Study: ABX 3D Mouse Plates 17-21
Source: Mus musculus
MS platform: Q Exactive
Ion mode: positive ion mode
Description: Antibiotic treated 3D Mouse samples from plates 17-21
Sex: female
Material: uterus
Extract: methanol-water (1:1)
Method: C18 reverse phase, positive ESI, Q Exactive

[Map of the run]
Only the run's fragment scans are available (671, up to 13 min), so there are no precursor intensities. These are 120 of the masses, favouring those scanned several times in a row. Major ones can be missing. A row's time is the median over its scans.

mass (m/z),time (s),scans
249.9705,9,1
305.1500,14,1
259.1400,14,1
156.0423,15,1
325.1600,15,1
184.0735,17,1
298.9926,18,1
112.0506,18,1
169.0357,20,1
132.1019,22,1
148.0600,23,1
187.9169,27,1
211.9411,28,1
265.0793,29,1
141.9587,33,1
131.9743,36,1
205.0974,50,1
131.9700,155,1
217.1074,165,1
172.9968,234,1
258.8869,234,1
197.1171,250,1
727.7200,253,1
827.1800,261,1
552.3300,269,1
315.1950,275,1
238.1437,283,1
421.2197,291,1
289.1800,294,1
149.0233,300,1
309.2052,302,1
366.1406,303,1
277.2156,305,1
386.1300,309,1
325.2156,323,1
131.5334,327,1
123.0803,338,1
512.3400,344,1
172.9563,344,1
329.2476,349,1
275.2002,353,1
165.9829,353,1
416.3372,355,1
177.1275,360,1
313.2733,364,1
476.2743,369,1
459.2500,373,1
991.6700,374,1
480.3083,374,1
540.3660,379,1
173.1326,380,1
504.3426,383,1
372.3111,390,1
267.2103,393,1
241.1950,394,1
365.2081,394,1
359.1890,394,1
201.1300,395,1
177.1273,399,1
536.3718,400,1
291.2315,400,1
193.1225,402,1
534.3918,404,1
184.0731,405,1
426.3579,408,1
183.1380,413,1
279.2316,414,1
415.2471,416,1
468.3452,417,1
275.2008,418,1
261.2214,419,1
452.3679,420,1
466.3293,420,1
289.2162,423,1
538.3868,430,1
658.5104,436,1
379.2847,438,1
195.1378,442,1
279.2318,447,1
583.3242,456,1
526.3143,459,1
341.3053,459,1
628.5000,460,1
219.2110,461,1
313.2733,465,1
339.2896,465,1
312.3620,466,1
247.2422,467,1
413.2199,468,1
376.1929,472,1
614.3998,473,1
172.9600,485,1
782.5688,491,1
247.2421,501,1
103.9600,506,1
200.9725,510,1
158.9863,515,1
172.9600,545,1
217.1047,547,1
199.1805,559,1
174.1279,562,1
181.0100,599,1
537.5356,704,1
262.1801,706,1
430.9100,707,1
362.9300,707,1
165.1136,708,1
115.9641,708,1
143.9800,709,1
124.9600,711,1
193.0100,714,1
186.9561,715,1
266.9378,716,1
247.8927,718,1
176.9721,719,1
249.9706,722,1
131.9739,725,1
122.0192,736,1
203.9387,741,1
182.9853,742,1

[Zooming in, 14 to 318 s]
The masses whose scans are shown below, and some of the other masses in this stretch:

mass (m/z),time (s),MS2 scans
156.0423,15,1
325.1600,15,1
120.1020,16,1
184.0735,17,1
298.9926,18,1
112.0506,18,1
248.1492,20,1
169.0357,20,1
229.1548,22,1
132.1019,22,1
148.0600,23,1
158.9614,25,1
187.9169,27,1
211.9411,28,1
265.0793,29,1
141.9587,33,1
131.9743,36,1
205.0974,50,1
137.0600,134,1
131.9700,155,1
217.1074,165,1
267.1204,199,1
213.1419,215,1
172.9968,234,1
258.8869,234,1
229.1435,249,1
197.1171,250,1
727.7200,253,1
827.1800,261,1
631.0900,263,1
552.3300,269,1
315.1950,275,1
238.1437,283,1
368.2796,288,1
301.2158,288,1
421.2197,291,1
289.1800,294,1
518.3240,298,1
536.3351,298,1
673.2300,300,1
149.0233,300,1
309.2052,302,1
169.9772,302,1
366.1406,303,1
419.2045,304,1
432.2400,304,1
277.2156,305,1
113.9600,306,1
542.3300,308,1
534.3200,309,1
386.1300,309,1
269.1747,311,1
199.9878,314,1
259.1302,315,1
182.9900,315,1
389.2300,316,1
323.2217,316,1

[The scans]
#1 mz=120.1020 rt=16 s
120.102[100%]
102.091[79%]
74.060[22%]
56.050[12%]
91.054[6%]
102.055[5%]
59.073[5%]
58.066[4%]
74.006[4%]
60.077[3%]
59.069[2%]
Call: The ion is C5H14NO2+. Estimated probability 0.99.
Peak assignments: 56.050 C3H6N+ | 58.066 C3H8N+ loss of C2H6O2 | 74.060 C3H8NO+ loss of C2H6O | 102.091 C5H12NO+ loss of H2O | 120.102 C5H14NO2+ precursor

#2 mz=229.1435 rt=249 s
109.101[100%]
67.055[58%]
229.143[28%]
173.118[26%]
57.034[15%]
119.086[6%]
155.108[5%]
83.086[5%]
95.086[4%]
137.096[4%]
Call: Likely formula C12H20O4 ([M+H]+, ion C12H21O4+). Estimated probability 0.98.
Peak assignments: 57.034 C3H5O+ | 67.055 C5H7+ | 83.086 C6H11+ | 95.086 C7H11+ | 109.101 C8H13+ | 119.086 C9H11+ | 155.108 C9H15O2+ loss of C3H6O2 | 173.118 C9H17O3+ loss of C3H4O | 229.143 C12H21O4+ precursor

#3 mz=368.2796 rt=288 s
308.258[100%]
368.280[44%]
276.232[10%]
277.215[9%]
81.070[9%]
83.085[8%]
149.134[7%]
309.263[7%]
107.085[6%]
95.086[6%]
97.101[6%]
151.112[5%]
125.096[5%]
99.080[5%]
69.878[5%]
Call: The ion is C21H38NO4+. Estimated probability 1.00.
Peak assignments: 81.070 C6H9+ | 83.085 C6H11+ | 95.086 C7H11+ | 97.101 C7H13+ | 99.080 C6H11O+ | 107.085 C8H11+ | 125.096 C8H13O+ | 151.112 C10H15O+ | 276.232 C18H30NO+ loss of C3H8O3 | 277.215 C18H29O2+ loss of C3H9NO2 | 308.258 C19H34NO2+ loss of C2H4O2 | 368.280 C21H38NO4+ precursor

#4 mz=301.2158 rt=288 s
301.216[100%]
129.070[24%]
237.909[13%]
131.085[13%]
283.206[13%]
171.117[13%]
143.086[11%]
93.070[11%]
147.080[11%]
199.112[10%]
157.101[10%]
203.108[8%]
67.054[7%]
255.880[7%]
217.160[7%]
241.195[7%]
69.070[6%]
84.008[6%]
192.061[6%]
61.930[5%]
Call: The ion is C20H29O2+. Estimated probability 0.99.
Candidates for C20H30O3 [M+H-H2O]+, with the chance of each: 0.22 CCCCCCC=CC1=C(CC=CCCCC(=O)O)C(=O)CC1 | 0.06 CCCCCC=CC=C1C(=O)CCC1CC=CCCCC(=O)O | 0.72 none of these
Peak assignments: 67.054 C5H7+ | 69.070 C5H9+ | 93.070 C7H9+ | 129.070 C10H9+ | 131.085 C10H11+ | 143.086 C11H11+ | 147.080 C10H11O+ | 157.101 C12H13+ | 171.117 C13H15+ | 199.112 C14H15O+ | 203.108 C13H15O2+ loss of C7H14 | 241.195 C18H25+ loss of C2H4O2 | 283.206 C20H27O+ loss of H2O | 301.216 C20H29O2+ precursor

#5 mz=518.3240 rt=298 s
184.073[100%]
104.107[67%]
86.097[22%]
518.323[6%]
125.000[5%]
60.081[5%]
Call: Lipid: LPC 18:3 (C26H48NO7P, [M+H]+).
Peak assignments: 60.081 C3H10N+ | 86.097 C5H12N+ | 104.107 C5H14NO+ | 125.000 C2H6O4P+ | 184.073 C5H15NO4P+ | 518.323 C26H49NO7P+ precursor

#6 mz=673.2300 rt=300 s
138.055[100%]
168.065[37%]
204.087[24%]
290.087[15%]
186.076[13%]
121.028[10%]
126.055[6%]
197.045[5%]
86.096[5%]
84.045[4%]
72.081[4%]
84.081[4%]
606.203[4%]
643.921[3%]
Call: The ion is C25H41N2O19+. Estimated probability 1.00. Class: Organooxygen compounds.
Candidates for C25H42N2O20 [M+H-H2O]+, with the chance of each: 0.09 beta-Neup5Gc-(2->6)-Galp-(1->4)-GlcpNAc, CC(=O)NC1C(O)OC(CO)C(OC2OC(COC3(C(=O)O)CC(O)C(NC(=O)CO)C(C(O)C(O)CO)O3)C(O)C(O)C2O)C1O | 0.04 alpha-Neup5Gc-(2->3)-Galp-(1->4)-GlcNAcp, CC(=O)NC1C(O)OC(CO)C(OC2OC(CO)C(O)C(OC3(C(=O)O)CC(O)C(NC(=O)CO)C(C(O)C(O)CO)O3)C2O)C1O | 0.87 none of these
Peak assignments: 86.096 C5H12N+ | 121.028 C7H5O2+ | 126.055 C6H8NO2+ | 138.055 C7H8NO2+ | 168.065 C8H10NO3+ | 186.076 C8H12NO4+ | 197.045 C9H9O5+ | 204.087 C8H14NO5+ | 290.087 C11H16NO8+

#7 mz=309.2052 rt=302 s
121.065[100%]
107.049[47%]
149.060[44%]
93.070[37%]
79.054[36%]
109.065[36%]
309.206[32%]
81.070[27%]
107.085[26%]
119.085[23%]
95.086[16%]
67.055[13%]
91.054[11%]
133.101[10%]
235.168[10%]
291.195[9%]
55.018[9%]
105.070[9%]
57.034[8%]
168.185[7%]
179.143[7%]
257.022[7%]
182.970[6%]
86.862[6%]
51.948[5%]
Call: Tentative composition C18H29O4+. A better scan would help confirm this. Estimated probability 0.73.
Peak assignments: 55.018 C3H3O+ | 57.034 C3H5O+ | 67.055 C5H7+ | 79.054 C6H7+ | 81.070 C6H9+ | 91.054 C7H7+ | 93.070 C7H9+ | 95.086 C7H11+ | 105.070 C8H9+ | 107.049 C7H7O+ | 107.085 C8H11+ | 109.065 C7H9O+ | 119.085 C9H11+ | 121.065 C8H9O+ | 133.101 C10H13+ | 149.060 C9H9O2+ | 179.143 C12H19O+ | 291.195 C18H27O3+ loss of H2O | 309.206 C18H29O4+ precursor

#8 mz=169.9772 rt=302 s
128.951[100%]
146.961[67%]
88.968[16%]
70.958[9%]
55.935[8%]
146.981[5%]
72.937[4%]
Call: Likely inorganic or metal-containing ion. Estimated probability 0.80.

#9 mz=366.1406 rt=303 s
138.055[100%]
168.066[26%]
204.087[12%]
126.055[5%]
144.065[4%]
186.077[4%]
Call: Gal.beta.1-4GlcNAc, C14H25NO11, [M+H-H2O]+, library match (level 2). SMILES CC(=O)NC1C(O)OC(CO)C(OC2OC(CO)C(O)C(O)C2O)C1O Regioisomers cannot be ruled out by MS2. Compound class: Organic oxygen compounds > Organooxygen compounds.
Peak assignments: 126.055 C6H8NO2+ | 138.055 C7H8NO2+ | 144.065 C6H10NO3+ | 168.066 C8H10NO3+ | 186.077 C8H12NO4+ | 204.087 C8H14NO5+

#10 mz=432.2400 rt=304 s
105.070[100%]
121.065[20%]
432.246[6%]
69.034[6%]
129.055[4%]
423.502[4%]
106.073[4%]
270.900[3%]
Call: Likely formula C24H30O6 ([M+NH4]+, ion C24H34NO6+). Estimated probability 0.97.
Peak assignments: 69.034 C4H5O+ | 105.070 C8H9+ | 121.065 C8H9O+ | 129.055 C6H9O3+

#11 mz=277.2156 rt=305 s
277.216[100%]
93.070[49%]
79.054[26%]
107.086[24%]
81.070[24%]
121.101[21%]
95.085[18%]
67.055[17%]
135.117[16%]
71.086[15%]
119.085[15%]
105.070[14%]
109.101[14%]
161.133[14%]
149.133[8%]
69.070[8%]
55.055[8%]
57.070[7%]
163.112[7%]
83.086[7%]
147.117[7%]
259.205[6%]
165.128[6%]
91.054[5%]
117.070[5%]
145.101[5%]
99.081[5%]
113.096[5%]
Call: The ion is C18H29O2+. Estimated probability 1.00.
Peak assignments: 55.055 C4H7+ | 57.070 C4H9+ | 67.055 C5H7+ | 69.070 C5H9+ | 71.086 C5H11+ | 79.054 C6H7+ | 81.070 C6H9+ | 83.086 C6H11+ | 91.054 C7H7+ | 93.070 C7H9+ | 95.085 C7H11+ | 99.081 C6H11O+ | 105.070 C8H9+ | 107.086 C8H11+ | 109.101 C8H13+ | 113.096 C7H13O+ | 117.070 C9H9+ | 119.085 C9H11+ | 121.101 C9H13+ | 135.117 C10H15+ | 145.101 C11H13+ | 147.117 C11H15+ | 149.133 C11H17+ | 161.133 C12H17+ | 163.112 C11H15O+ | 165.128 C11H17O+ | 259.205 C18H27O+ loss of H2O | 277.216 C18H29O2+ precursor

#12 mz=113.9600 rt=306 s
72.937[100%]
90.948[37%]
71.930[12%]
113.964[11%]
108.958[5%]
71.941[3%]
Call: Likely inorganic or metal-containing ion. Estimated probability 0.80.

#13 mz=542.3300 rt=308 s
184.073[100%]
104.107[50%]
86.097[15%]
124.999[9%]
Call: Fragments with one fitting formula: 104.107 C5H14NO+, 86.097 C5H12N+. Ranked ion formulas (unconfirmed): C26H49NNaO9+ 0.30.

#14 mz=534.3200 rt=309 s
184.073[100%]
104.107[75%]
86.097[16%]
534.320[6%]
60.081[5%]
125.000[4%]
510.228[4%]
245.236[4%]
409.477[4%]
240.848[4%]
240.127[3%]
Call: Probably PC 18:2, C26H48NO8P, as [M+H]+. Estimated probability 0.88.
Peak assignments: 60.081 C3H10N+ | 86.097 C5H12N+ | 104.107 C5H14NO+ | 125.000 C2H6O4P+ | 184.073 C5H15NO4P+ | 534.320 C26H49NO8P+ precursor

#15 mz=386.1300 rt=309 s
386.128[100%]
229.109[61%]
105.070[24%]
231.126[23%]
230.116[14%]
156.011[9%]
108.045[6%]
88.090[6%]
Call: Likely formula C18H19N5O3S ([M+H]+, ion C18H20N5O3S+). Estimated probability 0.96.
Peak assignments: 105.070 C8H9+ | 108.045 C6H6NO+ | 156.011 C6H6NO2S+ | 229.109 C12H13N4O+ | 230.116 C12H14N4O+• | 231.126 C14H17NO2+• | 386.128 C18H20N5O3S+ precursor

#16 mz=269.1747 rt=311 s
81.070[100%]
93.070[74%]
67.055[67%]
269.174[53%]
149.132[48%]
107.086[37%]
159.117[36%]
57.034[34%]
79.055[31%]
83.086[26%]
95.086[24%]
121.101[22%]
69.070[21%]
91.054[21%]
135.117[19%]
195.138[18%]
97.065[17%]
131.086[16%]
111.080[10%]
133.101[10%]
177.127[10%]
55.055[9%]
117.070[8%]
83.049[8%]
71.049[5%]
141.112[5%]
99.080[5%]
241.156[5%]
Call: The ion is C15H25O4+. Estimated probability 1.00.
Peak assignments: 55.055 C4H7+ | 57.034 C3H5O+ | 67.055 C5H7+ | 69.070 C5H9+ | 71.049 C4H7O+ | 79.055 C6H7+ | 81.070 C6H9+ | 83.049 C5H7O+ | 83.086 C6H11+ | 91.054 C7H7+ | 93.070 C7H9+ | 95.086 C7H11+ | 97.065 C6H9O+ | 99.080 C6H11O+ | 107.086 C8H11+ | 111.080 C7H11O+ | 117.070 C9H9+ | 121.101 C9H13+ | 131.086 C10H11+ | 133.101 C10H13+ | 135.117 C10H15+ | 149.132 C11H17+ | 159.117 C12H15+ | 177.127 C12H17O+ loss of C3H8O3 | 195.138 C12H19O2+ loss of C3H6O2 | 269.174 C15H25O4+ precursor

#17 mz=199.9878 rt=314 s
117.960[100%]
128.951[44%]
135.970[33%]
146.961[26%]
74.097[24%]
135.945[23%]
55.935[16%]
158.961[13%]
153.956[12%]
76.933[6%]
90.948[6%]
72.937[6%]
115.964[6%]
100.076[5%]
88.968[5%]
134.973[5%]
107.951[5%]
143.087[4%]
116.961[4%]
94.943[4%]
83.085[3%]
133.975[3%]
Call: Likely inorganic or metal-containing ion. Estimated probability 0.80.

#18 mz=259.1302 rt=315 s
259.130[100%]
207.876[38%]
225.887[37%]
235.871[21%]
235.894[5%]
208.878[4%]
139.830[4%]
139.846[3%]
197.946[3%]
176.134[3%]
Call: Likely inorganic or metal-containing ion. Estimated probability 0.80.

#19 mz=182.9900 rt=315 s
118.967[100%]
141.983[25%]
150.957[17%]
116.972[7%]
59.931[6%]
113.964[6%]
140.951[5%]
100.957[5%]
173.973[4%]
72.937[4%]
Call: Likely inorganic or metal-containing ion. Estimated probability 0.80.

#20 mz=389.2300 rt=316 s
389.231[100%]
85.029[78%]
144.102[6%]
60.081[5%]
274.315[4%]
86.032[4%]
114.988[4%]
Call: Likely formula C21H34O5 ([M+Na]+, ion C21H34NaO5+). A better scan would help confirm this. Estimated probability 0.75.
Candidates for C21H34O5 [M+Na]+, with the chance of each: 0.35 Cortolone, CC12CCC(O)CC1CCC1C2C(=O)CC2(C)C1CCC2(O)C(O)CO | 0.03 COC1CC2(CCC3(O2)C(C)C(=O)CC2C(C)(C)C(O)CCC23C)CO1 | 0.62 none of these
Peak assignments: 85.029 C4H5O2+ | 389.231 C21H34NaO5+ precursor

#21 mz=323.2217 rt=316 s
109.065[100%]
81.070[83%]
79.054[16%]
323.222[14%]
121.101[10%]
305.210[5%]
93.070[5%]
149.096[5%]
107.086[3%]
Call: The ion is C19H31O4+. Estimated probability 0.99.
Peak assignments: 79.054 C6H7+ | 81.070 C6H9+ | 93.070 C7H9+ | 109.065 C7H9O+ | 121.101 C9H13+ | 149.096 C10H13O+ | 323.222 C19H31O4+ precursor

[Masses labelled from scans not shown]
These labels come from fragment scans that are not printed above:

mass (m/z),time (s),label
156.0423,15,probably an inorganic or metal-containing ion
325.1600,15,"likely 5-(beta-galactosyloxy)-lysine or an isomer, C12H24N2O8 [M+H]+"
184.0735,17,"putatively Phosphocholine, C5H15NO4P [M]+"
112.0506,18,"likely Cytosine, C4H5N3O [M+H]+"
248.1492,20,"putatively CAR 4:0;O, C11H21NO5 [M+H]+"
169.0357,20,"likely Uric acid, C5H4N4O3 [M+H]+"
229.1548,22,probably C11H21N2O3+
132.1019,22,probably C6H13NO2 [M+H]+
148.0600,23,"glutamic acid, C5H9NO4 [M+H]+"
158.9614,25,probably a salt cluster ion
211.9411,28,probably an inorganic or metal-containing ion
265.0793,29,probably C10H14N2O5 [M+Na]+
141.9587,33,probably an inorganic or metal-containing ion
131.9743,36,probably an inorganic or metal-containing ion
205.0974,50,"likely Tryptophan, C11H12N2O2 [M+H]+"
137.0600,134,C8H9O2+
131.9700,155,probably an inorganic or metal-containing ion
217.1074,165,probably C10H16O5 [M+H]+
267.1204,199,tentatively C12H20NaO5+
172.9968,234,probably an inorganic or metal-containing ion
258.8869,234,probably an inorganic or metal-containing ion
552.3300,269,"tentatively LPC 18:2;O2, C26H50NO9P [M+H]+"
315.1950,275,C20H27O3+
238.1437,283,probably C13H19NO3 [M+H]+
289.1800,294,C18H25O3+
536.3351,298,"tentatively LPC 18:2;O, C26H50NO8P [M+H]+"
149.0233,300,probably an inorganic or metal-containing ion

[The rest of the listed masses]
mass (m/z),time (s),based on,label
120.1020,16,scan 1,C5H14NO2+
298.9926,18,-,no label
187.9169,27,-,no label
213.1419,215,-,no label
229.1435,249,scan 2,probably C12H20O4 [M+H]+
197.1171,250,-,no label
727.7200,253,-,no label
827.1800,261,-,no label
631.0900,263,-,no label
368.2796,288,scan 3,C21H38NO4+
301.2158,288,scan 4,C20H29O2+
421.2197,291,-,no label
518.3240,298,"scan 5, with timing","LPC 18:3, C26H48NO7P [M+H]+, though it may just be [M+H-H2O]+ of the molecule that gives 536.3351 (tentatively LPC 18:2;O)"
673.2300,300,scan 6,C25H41N2O19+
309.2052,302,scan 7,tentatively C18H29O4+
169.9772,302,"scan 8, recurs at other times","probably an inorganic or metal-containing ion (perhaps background, or a peak's tail)"
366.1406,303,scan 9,"putatively Gal.beta.1-4GlcNAc or an isomer, C14H25NO11 [M+H-H2O]+"
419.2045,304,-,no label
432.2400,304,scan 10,probably C24H30O6 [M+NH4]+
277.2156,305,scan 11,C18H29O2+
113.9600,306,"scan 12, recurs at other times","probably an inorganic or metal-containing ion (perhaps background, or a peak's tail)"
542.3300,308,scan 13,no label
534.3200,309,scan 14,"likely PC 18:2, C26H48NO8P [M+H]+"
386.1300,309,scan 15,probably C18H19N5O3S [M+H]+
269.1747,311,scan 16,C15H25O4+
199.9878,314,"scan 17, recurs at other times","probably an inorganic or metal-containing ion (perhaps background, or a peak's tail)"
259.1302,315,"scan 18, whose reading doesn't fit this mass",no label
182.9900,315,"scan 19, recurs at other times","probably an inorganic or metal-containing ion (perhaps background, or a peak's tail)"
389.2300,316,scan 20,probably C21H34O5 [M+Na]+
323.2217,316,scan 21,C19H31O4+